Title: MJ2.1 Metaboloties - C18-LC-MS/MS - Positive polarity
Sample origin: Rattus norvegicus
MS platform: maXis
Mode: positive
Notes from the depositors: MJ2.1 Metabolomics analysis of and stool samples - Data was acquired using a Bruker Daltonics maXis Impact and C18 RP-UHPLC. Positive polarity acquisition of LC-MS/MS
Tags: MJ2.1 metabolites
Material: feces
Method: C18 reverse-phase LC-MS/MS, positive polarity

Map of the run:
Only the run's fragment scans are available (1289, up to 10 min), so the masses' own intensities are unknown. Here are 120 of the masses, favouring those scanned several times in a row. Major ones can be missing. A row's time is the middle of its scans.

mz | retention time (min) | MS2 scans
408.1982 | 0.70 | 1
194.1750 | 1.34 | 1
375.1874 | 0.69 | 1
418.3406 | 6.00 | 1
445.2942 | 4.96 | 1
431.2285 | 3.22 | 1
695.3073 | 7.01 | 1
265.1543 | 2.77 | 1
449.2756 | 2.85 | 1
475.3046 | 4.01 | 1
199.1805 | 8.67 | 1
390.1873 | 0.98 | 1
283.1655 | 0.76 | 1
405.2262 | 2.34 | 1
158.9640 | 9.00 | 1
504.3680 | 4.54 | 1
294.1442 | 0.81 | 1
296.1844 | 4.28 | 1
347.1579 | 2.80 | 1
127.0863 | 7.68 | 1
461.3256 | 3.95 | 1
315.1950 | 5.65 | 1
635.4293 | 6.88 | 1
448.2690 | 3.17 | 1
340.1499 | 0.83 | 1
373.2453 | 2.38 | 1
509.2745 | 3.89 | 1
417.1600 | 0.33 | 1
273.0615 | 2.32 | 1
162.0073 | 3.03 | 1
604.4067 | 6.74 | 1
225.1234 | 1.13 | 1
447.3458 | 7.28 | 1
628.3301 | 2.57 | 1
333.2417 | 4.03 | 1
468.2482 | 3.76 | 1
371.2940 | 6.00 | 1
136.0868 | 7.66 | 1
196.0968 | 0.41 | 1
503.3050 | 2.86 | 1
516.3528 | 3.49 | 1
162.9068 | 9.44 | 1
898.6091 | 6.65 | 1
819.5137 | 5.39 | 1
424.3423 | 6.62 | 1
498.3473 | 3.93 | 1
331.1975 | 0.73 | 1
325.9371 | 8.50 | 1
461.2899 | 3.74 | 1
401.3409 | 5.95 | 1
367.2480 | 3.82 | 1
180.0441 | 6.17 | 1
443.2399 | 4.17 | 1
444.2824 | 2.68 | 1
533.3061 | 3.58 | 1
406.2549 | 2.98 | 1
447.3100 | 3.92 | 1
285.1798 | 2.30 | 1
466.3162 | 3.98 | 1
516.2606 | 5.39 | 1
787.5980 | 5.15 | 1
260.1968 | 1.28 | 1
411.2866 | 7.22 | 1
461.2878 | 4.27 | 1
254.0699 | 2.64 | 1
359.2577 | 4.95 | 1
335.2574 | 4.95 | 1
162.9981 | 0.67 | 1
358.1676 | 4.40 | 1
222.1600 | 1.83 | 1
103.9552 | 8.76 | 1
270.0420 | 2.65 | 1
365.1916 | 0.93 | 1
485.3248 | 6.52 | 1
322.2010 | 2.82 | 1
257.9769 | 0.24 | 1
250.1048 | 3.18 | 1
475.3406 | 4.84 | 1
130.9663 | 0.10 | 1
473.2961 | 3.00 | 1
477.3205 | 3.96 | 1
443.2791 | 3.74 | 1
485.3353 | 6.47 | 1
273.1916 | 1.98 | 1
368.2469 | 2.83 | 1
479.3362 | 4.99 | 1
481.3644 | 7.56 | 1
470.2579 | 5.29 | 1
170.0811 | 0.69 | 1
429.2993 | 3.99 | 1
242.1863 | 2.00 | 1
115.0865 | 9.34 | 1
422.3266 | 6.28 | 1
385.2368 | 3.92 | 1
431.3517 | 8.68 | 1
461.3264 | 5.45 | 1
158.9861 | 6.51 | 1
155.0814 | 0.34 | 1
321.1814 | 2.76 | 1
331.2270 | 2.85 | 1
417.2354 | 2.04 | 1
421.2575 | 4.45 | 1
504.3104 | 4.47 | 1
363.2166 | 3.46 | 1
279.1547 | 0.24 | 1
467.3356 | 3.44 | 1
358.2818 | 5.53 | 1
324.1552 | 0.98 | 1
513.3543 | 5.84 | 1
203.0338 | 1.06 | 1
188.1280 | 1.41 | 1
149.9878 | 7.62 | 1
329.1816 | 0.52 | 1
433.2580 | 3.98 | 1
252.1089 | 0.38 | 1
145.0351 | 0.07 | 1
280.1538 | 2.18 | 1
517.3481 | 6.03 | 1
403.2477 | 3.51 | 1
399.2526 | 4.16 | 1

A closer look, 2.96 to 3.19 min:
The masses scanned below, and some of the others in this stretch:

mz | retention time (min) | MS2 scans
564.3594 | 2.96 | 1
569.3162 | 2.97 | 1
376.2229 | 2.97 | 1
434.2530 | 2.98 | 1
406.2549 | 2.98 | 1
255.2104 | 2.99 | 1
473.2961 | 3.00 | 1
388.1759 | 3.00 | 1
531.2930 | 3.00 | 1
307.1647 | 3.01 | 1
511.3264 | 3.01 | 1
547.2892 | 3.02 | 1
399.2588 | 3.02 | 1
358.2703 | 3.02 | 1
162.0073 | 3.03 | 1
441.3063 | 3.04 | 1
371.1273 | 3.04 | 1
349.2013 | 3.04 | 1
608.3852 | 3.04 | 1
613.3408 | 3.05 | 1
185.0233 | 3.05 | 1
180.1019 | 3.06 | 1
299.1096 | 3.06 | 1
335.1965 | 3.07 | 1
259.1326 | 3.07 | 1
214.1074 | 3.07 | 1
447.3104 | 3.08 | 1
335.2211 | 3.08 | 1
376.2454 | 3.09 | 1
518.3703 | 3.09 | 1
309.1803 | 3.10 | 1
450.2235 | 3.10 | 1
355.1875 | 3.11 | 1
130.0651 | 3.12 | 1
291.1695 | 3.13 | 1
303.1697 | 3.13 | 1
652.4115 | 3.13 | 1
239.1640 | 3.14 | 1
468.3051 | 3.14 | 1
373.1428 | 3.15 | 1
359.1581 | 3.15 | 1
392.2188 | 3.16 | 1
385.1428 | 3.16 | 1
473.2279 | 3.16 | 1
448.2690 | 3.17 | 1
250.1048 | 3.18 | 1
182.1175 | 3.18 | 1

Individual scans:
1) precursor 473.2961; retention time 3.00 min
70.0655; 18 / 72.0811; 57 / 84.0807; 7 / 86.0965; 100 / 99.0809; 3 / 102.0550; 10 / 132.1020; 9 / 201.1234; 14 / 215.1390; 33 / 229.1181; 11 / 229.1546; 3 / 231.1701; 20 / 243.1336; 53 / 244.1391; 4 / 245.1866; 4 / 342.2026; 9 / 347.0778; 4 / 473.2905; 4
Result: C22H41N4O7+; most likely C22H40N4O7 as [M+H]+. No structure assigned. (p = 0.96).
Assigned peaks:
- 70.0655 = C4H8N+
- 72.0811 = C4H10N+
- 84.0807 = C5H10N+
- 86.0965 = C5H12N+
- 102.0550 = C4H8NO2+
- 132.1020 = C6H14NO2+
- 201.1234 = C9H17N2O3+
- 215.1390 = C10H19N2O3+
- 229.1181 = C10H17N2O4+
- 231.1701 = C11H23N2O3+
- 243.1336 = C11H19N2O4+
- 342.2026 = C16H28N3O5+

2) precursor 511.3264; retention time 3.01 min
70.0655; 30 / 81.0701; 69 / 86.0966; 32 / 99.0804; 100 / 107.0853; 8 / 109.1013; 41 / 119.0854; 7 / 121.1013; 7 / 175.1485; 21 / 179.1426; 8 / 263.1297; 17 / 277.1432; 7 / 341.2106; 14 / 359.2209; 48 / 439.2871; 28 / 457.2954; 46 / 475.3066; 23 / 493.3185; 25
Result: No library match. Tentative formulas, best first: C29H43N4O4+, score 0.14. Losses from the precursor: 2 H2O to 475.3066, 3 H2O to 457.2954. Low-mass fragments fit 121.1013 C9H13+, 119.0854 C9H11+, 109.1013 C8H13+, 107.0853 C8H11+, 99.0804 C6H11O+, 86.0966 C5H12N+, 81.0701 C6H9+, 70.0655 C4H8N+. Possible markers: 86.0966 (leucine or isoleucine immonium), 70.0655 (proline immonium).

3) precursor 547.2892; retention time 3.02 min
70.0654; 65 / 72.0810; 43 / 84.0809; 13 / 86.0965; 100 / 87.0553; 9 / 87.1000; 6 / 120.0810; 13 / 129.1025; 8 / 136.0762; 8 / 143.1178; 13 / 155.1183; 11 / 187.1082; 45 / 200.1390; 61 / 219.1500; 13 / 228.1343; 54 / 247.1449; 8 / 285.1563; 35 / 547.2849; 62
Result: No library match. No formula scored well. Low-mass fragments fit 155.1183 C8H15N2O+, 143.1178 C7H15N2O+, 136.0762 C8H10NO+, 129.1025 C6H13N2O+, 120.0810 C8H10N+, 87.0553 C3H7N2O+, 86.0965 C5H12N+, 84.0809 C5H10N+, 72.0810 C4H10N+, 70.0654 C4H8N+. Possible markers: 86.0965 (leucine or isoleucine immonium), 70.0654 (proline immonium).

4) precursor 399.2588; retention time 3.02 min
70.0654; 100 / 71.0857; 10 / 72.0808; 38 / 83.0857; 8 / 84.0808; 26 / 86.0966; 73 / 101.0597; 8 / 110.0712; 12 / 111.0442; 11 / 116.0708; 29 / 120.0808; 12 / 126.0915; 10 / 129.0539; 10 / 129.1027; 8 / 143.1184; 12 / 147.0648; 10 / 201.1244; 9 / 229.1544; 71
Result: C19H35N4O5+; most likely C19H34N4O5 as [M+H]+. No structure assigned. (p = 0.98).
Chance of each structure for C19H34N4O5 [M+H]+:
- 0.10 CCC(C)C(NC(=O)C1CCCN1C(=O)C(NC(=O)C(C)N)C(C)C)C(=O)O
- 0.90 not listed
Assigned peaks:
- 70.0654 = C4H8N+
- 71.0857 = C5H11+
- 72.0808 = C4H10N+
- 83.0857 = C6H11+
- 84.0808 = C5H10N+
- 86.0966 = C5H12N+
- 101.0597 = C5H9O2+
- 110.0712 = C5H8N3+
- 111.0442 = C6H7O2+
- 116.0708 = C5H10NO2+
- 120.0808 = C8H10N+
- 126.0915 = C7H12NO+
- 129.0539 = C6H9O3+
- 129.1027 = C6H13N2O+
- 143.1184 = C7H15N2O+
- 147.0648 = C6H11O4+
- 229.1544 = C11H21N2O3+

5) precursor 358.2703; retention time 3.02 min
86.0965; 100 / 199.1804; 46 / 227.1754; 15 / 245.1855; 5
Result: C18H36N3O4+; most likely C18H35N3O4 as [M+H]+. No structure assigned. (p = 0.99).
Chance of each structure for C18H35N3O4 [M+H]+:
- 0.15 Leu-leu-leu, CC(C)CC(N)C(=O)NC(CC(C)C)C(=O)NC(CC(C)C)C(=O)O
- 0.04 Ile-Ile-Ile, CCC(C)C(N)C(=O)NC(C(=O)NC(C(=O)O)C(C)CC)C(C)CC
- 0.81 not listed
Assigned peaks:
- 86.0965 = C5H12N+
- 199.1804 = C11H23N2O+
- 227.1754 = C12H23N2O2+
- 245.1855 = C12H25N2O3+

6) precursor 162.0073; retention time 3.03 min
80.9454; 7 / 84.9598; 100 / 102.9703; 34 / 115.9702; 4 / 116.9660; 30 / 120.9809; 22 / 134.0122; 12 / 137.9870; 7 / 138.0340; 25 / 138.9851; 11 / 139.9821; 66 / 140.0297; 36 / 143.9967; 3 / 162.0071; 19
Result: Likely inorganic or metal-containing ion. (p = 0.80)

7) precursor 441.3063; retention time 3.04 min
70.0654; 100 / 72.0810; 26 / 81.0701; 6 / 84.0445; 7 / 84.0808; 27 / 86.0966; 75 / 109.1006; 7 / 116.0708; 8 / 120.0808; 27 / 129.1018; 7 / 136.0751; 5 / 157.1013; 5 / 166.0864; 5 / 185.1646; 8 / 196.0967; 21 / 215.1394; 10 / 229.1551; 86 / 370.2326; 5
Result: C22H41N4O5+; most likely C22H40N4O5 as [M+H]+. No structure assigned. (p = 0.96).
Assigned peaks:
- 70.0654 = C4H8N+
- 72.0810 = C4H10N+
- 81.0701 = C6H9+
- 84.0445 = C4H6NO+
- 84.0808 = C5H10N+
- 86.0966 = C5H12N+
- 109.1006 = C8H13+
- 116.0708 = C5H10NO2+
- 120.0808 = C8H10N+
- 129.1018 = C6H13N2O+
- 136.0751 = C8H10NO+
- 157.1013 = C12H13+
- 166.0864 = C9H12NO2+
- 185.1646 = C10H21N2O+
- 196.0967 = C10H14NO3+
- 215.1394 = C10H19N2O3+
- 229.1551 = C11H21N2O3+
- 370.2326 = C18H32N3O5+ (C4H9N lost)

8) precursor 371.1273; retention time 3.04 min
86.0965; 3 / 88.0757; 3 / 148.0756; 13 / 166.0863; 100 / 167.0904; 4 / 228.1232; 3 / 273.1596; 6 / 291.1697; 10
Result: Best ion formula, uncertain: C16H23N2O6S+. Another ion of the same compound would help confirm this. (p = 0.72).
Assigned peaks:
- 148.0756 = C9H10NO+
- 166.0863 = C9H12NO2+
- 273.1596 = C16H21N2O2+ (H2O4S lost)
- 291.1697 = C16H23N2O3+ (SO3 lost)

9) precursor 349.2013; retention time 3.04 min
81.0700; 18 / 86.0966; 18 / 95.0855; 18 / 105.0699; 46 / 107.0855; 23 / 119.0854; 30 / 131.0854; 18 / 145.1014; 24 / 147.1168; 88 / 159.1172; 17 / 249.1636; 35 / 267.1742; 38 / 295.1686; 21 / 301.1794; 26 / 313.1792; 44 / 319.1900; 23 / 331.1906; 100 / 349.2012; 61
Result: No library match. Tentative formulas, best first: C21H25N4O+, score 0.24. Losses from the precursor: H2O to 331.1906, CH2O to 319.1900. Low-mass fragments fit 159.1172 C12H15+, 147.1168 C11H15+, 145.1014 C11H13+, 131.0854 C10H11+, 119.0854 C9H11+, 107.0855 C8H11+, 105.0699 C8H9+, 95.0855 C7H11+, 86.0966 C5H12N+, 81.0700 C6H9+. Possible markers: 86.0966 (leucine or isoleucine immonium).

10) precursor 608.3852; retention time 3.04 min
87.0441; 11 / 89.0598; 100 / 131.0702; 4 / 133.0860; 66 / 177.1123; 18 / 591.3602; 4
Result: Level 3: C26H54O14 | [M+NH4]+ | HO-PEG13-OH or isomer | OCCOCCOCCOCCOCCOCCOCCOCCOCCOCCOCCOCCOCCO.
Assigned peaks:
- 87.0441 = C4H7O2+
- 89.0598 = C4H9O2+
- 133.0860 = C6H13O3+
- 177.1123 = C8H17O4+

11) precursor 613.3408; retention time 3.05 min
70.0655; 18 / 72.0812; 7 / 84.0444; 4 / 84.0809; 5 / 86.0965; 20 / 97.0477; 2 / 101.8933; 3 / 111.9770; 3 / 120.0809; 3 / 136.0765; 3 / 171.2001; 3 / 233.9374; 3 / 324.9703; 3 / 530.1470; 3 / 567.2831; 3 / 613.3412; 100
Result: Elutes with scan 10, and the two masses fit one molecule, C26H54O14, as [M+NH4]+ there and [M+Na]+ here. Going by this scan only: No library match. No formula scored well. Low-mass fragments fit 136.0765 C8H10NO+, 120.0809 C8H10N+, 86.0965 C5H12N+, 84.0809 C5H10N+, 84.0444 C4H6NO+, 72.0812 C4H10N+, 70.0655 C4H8N+. Possible markers: 136.0765 (tyrosine immonium), 120.0809 (phenylalanine immonium), 86.0965 (leucine or isoleucine immonium).

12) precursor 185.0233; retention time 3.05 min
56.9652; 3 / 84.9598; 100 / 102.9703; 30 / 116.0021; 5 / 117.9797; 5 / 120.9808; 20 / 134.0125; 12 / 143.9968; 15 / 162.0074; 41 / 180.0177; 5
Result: Likely calcium adduct ion: CaC5H9N2O3+. (p = 0.93)

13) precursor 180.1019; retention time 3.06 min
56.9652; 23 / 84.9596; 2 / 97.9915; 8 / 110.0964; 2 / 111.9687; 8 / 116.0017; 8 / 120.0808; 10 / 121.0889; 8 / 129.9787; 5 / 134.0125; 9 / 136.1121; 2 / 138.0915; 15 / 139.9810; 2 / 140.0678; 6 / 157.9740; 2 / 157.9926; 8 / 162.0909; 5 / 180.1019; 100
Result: Ion formula C10H14NO2+; adduct and structure open. Possibly formed in the source.

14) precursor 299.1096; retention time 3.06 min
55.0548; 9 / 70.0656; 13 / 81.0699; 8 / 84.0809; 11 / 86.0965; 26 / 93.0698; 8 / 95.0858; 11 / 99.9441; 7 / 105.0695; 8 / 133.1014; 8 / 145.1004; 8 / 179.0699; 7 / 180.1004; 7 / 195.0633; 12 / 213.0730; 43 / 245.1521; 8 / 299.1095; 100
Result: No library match. No formula scored well. Low-mass fragments fit 145.1004 C11H13+, 133.1014 C10H13+, 105.0695 C8H9+, 95.0858 C7H11+, 93.0698 C7H9+, 86.0965 C5H12N+, 84.0809 C5H10N+, 81.0699 C6H9+, 70.0656 C4H8N+, 55.0548 C4H7+. Possible markers: 86.0965 (leucine or isoleucine immonium), 84.0809 (lysine or pipecolate immonium), 70.0656 (proline immonium).

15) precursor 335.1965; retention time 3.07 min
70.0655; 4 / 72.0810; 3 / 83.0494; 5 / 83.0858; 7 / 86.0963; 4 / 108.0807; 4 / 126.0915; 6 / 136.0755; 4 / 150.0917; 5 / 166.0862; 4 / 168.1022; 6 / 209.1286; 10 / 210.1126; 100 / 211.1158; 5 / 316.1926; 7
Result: Best ion formula, uncertain: C18H27N2O4+. Another ion of the same compound would help confirm this. (p = 0.58).
Assigned peaks:
- 70.0655 = C4H8N+
- 83.0494 = C5H7O+
- 83.0858 = C6H11+
- 126.0915 = C7H12NO+
- 136.0755 = C8H10NO+
- 150.0917 = C9H12NO+
- 166.0862 = C9H12NO2+
- 168.1022 = C9H14NO2+
- 209.1286 = C11H17N2O2+
- 210.1126 = C11H16NO3+

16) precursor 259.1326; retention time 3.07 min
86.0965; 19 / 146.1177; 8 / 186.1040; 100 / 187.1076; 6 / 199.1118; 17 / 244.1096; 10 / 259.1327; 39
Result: The ion is best explained as C16H19O3+.
Assigned peaks:
- 186.1040 = C13H14O+•
- 199.1118 = C14H15O+ (C2H4O2 lost)
- 259.1327 = C16H19O3+ precursor

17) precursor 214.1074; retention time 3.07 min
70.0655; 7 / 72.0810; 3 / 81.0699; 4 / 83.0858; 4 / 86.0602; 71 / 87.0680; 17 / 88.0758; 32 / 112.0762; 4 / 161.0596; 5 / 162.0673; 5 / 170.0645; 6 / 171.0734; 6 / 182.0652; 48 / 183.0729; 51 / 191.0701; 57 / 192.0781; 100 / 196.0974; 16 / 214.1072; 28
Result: Ion formula C10H16NO4+; adduct and structure open. This scan alone may not settle the call. Much of the strong signal is not assigned to this ion.

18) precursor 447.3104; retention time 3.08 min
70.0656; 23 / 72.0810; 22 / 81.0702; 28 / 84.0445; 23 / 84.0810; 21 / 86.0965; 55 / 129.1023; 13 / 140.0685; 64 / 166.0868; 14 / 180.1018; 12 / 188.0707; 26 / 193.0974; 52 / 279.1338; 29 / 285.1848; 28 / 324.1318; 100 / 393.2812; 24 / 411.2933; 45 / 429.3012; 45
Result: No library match. No formula scored well. Losses from the precursor: H2O to 429.3012. Low-mass fragments fit 166.0868 C9H12NO2+, 129.1023 C6H13N2O+, 86.0965 C5H12N+, 84.0810 C5H10N+, 84.0445 C4H6NO+, 81.0702 C6H9+, 72.0810 C4H10N+, 70.0656 C4H8N+. Possible markers: 86.0965 (leucine or isoleucine immonium), 84.0810 (lysine or pipecolate immonium), 84.0445 (glutamate or glutamine fragment).

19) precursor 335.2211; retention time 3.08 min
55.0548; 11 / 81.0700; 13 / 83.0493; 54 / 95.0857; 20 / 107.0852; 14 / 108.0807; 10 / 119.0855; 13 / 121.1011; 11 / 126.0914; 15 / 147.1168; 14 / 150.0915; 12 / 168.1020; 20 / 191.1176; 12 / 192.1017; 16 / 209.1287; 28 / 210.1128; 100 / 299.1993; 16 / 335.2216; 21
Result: C20H31O4+; most likely C20H30O4 as [M+H]+. No structure assigned.

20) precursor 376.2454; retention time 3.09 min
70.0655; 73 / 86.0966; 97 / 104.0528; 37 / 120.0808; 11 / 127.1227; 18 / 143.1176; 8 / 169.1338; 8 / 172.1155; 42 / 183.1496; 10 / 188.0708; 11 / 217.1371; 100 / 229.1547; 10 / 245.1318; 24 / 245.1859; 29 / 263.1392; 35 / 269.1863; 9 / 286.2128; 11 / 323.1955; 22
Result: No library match. No formula scored well. Low-mass fragments fit 169.1338 C9H17N2O+, 127.1227 C7H15N2+, 120.0808 C8H10N+, 86.0966 C5H12N+, 70.0655 C4H8N+. Possible markers: 86.0966 (leucine or isoleucine immonium), 70.0655 (proline immonium).

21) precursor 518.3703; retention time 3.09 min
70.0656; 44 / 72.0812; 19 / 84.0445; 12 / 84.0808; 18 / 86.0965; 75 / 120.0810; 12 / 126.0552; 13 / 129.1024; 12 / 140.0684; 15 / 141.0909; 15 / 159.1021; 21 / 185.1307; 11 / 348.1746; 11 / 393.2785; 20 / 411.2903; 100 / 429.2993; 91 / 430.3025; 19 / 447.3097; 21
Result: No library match. No formula scored well. Low-mass fragments fit 159.1021 C8H15O3+, 141.0909 C8H13O2+, 129.1024 C6H13N2O+, 126.0552 C6H8NO2+, 120.0810 C8H10N+, 86.0965 C5H12N+, 84.0808 C5H10N+, 84.0445 C4H6NO+, 72.0812 C4H10N+, 70.0656 C4H8N+. Possible markers: 86.0965 (leucine or isoleucine immonium), 84.0808 (lysine or pipecolate immonium), 70.0656 (proline immonium).

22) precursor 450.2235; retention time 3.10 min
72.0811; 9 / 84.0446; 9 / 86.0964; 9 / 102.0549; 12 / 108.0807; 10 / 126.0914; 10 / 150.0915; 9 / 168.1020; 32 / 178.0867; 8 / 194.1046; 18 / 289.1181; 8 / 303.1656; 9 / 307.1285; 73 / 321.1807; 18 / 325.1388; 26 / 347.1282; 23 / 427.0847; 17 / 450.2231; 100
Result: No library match. Tentative formulas, best first: C22H32N3O7+, score 0.68. If right, neutral C22H31N3O7, [M+H]+. If C22H32N3O7+: peaks explained: 325.1388 C15H21N2O6+, 321.1807 C17H25N2O4+, 307.1285 C15H19N2O5+, 289.1181 C15H17N2O4+, 178.0867 C10H12NO2+, 168.1020 C9H14NO2+, 150.0915 C9H12NO+, 126.0914 C7H12NO+, 108.0807 C7H10N+, 102.0549 C4H8NO2+, 86.0964 C5H12N+, 84.0446 C4H6NO+, 72.0811 C4H10N+. Losses from the precursor: C5H7NO3 to 321.1807.

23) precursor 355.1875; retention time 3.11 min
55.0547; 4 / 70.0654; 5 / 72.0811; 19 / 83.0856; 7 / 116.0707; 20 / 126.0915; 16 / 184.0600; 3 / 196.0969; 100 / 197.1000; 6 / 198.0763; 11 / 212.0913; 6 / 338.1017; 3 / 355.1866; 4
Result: Best ion formula, uncertain: C20H28NaO4+. The call may need more than this one scan. Much of the strong signal is not assigned to this ion.

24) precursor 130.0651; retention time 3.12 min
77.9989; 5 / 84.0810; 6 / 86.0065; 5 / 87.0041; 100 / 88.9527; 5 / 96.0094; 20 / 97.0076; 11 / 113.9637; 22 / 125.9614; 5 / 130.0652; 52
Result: Ion formula C9H8N+; adduct and structure open. Possibly formed in the source. Much of the strong signal is not assigned to this ion.

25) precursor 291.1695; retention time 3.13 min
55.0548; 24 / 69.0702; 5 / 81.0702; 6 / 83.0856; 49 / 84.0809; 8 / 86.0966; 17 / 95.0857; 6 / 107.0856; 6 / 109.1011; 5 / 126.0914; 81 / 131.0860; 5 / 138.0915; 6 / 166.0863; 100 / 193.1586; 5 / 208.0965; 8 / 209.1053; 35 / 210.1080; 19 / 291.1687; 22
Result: Best ion formula, uncertain: C16H23N2O3+. This scan alone may not settle the call. (p = 0.73).
Assigned peaks:
- 55.0548 = C4H7+
- 69.0702 = C5H9+
- 81.0702 = C6H9+
- 83.0856 = C6H11+
- 84.0809 = C5H10N+
- 86.0966 = C5H12N+
- 95.0857 = C7H11+
- 107.0856 = C8H11+
- 109.1011 = C8H13+
- 126.0914 = C7H12NO+
- 131.0860 = C10H11+
- 138.0915 = C8H12NO+
- 166.0863 = C9H12NO2+
- 193.1586 = C13H21O+ (C3H2N2O2 lost)
- 208.0965 = C11H14NO3+ (C5H9N lost)
- 209.1053 = C11H15NO3+•
- 291.1687 = C16H23N2O3+ precursor

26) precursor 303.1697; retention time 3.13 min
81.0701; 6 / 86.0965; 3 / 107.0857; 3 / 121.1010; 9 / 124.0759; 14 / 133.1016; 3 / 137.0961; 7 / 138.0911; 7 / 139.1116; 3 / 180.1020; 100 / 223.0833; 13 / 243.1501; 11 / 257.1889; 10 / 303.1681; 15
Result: Best ion formula, uncertain: C17H23N2O3+. (p = 0.56).
Assigned peaks:
- 81.0701 = C6H9+
- 121.1010 = C9H13+
- 124.0759 = C7H10NO+
- 137.0961 = C9H13O+
- 138.0911 = C8H12NO+
- 180.1020 = C10H14NO2+
- 243.1501 = C15H19N2O+ (C2H4O2 lost)
- 303.1681 = C17H23N2O3+ precursor

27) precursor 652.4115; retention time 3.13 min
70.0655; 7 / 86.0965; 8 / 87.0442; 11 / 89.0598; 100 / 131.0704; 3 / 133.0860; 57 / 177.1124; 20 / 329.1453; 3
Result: Likely HO-PEG14-OH, OCCOCCOCCOCCOCCOCCOCCOCCOCCOCCOCCOCCOCCOCCO (C28H58O15, [M+NH4]+). (p = 0.85).
Chance of each structure for C28H58O15 [M+NH4]+:
- 0.85 HO-PEG14-OH, OCCOCCOCCOCCOCCOCCOCCOCCOCCOCCOCCOCCOCCOCCO
- 0.15 not listed
Assigned peaks:
- 87.0442 = C4H7O2+
- 89.0598 = C4H9O2+
- 133.0860 = C6H13O3+
- 177.1124 = C8H17O4+

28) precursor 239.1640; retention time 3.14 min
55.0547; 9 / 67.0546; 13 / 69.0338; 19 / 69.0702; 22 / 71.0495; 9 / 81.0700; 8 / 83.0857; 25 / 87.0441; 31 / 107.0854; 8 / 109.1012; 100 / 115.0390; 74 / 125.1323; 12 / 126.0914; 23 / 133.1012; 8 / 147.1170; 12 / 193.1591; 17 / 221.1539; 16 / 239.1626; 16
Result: Ion formula C14H23O3+; adduct and structure open. (p = 0.98).
Assigned peaks:
- 55.0547 = C4H7+
- 67.0546 = C5H7+
- 69.0338 = C4H5O+
- 69.0702 = C5H9+
- 71.0495 = C4H7O+
- 81.0700 = C6H9+
- 83.0857 = C6H11+
- 87.0441 = C4H7O2+
- 107.0854 = C8H11+
- 109.1012 = C8H13+
- 115.0390 = C5H7O3+
- 125.1323 = C9H17+
- 133.1012 = C10H13+
- 147.1170 = C11H15+ (C3H8O3 lost)
- 193.1591 = C13H21O+ (CH2O2 lost)
- 221.1539 = C14H21O2+ (H2O lost)
- 239.1626 = C14H23O3+ precursor

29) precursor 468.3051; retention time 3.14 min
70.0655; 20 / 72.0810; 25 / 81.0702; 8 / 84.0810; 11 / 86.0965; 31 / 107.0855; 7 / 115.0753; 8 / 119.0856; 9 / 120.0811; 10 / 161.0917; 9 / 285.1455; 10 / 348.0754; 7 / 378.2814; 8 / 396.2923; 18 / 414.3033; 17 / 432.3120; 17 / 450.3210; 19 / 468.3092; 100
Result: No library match. No formula scored well. Low-mass fragments fit 161.0917 C6H13N2O3+, 120.0811 C8H10N+, 119.0856 C9H11+, 115.0753 C6H11O2+, 107.0855 C8H11+, 86.0965 C5H12N+, 84.0810 C5H10N+, 81.0702 C6H9+, 72.0810 C4H10N+, 70.0655 C4H8N+. Possible markers: 120.0811 (phenylalanine immonium), 86.0965 (leucine or isoleucine immonium), 84.0810 (lysine or pipecolate immonium).

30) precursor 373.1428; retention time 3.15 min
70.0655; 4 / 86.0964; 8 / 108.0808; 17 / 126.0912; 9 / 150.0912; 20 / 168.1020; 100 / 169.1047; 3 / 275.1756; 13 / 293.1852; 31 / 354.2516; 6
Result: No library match. Tentative formulas, best first: C16H25N2O6S+, score 0.27. Losses from the precursor: SO3 to 293.1852. Low-mass fragments fit 126.0912 C7H12NO+, 108.0808 C7H10N+, 86.0964 C5H12N+.

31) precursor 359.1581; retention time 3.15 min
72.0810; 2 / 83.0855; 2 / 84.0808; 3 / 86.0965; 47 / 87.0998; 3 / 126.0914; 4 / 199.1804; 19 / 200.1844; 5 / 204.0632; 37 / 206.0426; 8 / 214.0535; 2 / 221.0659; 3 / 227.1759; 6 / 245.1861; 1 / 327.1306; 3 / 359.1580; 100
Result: C17H24N2NaO5+; most likely C17H24N2O5 as [M+Na]+. No structure assigned. (p = 0.78).
Assigned peaks:
- 72.0810 = C4H10N+
- 83.0855 = C6H11+
- 84.0808 = C5H10N+
- 86.0965 = C5H12N+
- 126.0914 = C7H12NO+
- 204.0632 = C9H11NNaO3+
- 206.0426 = C8H9NNaO4+
- 327.1306 = C16H20N2NaO4+ (CH4O lost)
- 359.1580 = C17H24N2NaO5+ precursor

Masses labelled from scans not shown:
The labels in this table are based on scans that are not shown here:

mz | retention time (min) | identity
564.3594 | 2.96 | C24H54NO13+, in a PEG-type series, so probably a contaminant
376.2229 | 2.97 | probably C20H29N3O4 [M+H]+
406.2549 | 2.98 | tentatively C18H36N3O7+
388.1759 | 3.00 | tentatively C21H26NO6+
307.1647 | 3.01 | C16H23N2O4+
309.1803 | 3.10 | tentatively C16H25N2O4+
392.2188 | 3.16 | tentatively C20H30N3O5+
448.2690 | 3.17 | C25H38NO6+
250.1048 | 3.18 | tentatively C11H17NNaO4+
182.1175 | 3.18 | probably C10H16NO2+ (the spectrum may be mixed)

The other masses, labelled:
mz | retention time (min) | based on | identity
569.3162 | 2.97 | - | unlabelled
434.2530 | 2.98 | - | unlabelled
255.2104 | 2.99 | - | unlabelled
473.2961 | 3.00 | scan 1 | probably C22H40N4O7 [M+H]+
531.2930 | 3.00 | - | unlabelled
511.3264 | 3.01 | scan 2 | unlabelled
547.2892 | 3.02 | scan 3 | unlabelled
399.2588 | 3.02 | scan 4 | probably C19H34N4O5 [M+H]+
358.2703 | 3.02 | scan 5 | probably C18H35N3O4 [M+H]+
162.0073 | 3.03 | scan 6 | probably an inorganic or metal-containing ion
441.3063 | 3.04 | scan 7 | probably C22H40N4O5 [M+H]+
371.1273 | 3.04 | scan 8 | tentatively C16H23N2O6S+
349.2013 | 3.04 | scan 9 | unlabelled
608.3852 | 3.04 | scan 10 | tentatively HO-PEG13-OH or an isomer, C26H54O14 [M+NH4]+, usually a lab contaminant
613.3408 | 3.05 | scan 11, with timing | probably [M+Na]+ of the molecule that gives 608.3852 (tentatively HO-PEG13-OH or an isomer), usually a lab contaminant
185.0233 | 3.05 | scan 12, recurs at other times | probably a calcium adduct ion (perhaps background, or a peak's tail)
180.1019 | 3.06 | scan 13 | probably C10H14NO2+
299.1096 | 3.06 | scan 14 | unlabelled
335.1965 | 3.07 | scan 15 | tentatively C18H27N2O4+
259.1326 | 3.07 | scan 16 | C16H19O3+
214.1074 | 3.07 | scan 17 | probably C10H16NO4+ (the spectrum may be mixed)
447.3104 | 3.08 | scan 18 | unlabelled
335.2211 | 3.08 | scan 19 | probably C20H30O4 [M+H]+
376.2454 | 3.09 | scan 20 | unlabelled
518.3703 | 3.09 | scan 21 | unlabelled
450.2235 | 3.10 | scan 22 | unlabelled
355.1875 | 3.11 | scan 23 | tentatively C20H28NaO4+ (the spectrum may be mixed)
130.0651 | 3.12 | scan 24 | probably C9H8N+ (the spectrum may be mixed)
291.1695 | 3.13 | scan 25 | tentatively C16H23N2O3+
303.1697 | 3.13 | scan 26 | tentatively C17H23N2O3+
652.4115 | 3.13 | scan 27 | likely HO-PEG14-OH, C28H58O15 [M+NH4]+, usually a lab contaminant
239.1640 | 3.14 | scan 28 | C14H23O3+
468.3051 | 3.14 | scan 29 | unlabelled
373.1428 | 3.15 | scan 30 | unlabelled
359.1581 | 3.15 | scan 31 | probably C17H24N2O5 [M+Na]+
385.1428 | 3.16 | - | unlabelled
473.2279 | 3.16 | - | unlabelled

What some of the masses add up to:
- At 3.04 min, 2 masses probably come from one molecule, tentatively HO-PEG13-OH or an isomer (C26H54O14), usually a lab contaminant: 608.3852 [M+NH4]+ and 613.3408 [M+Na]+.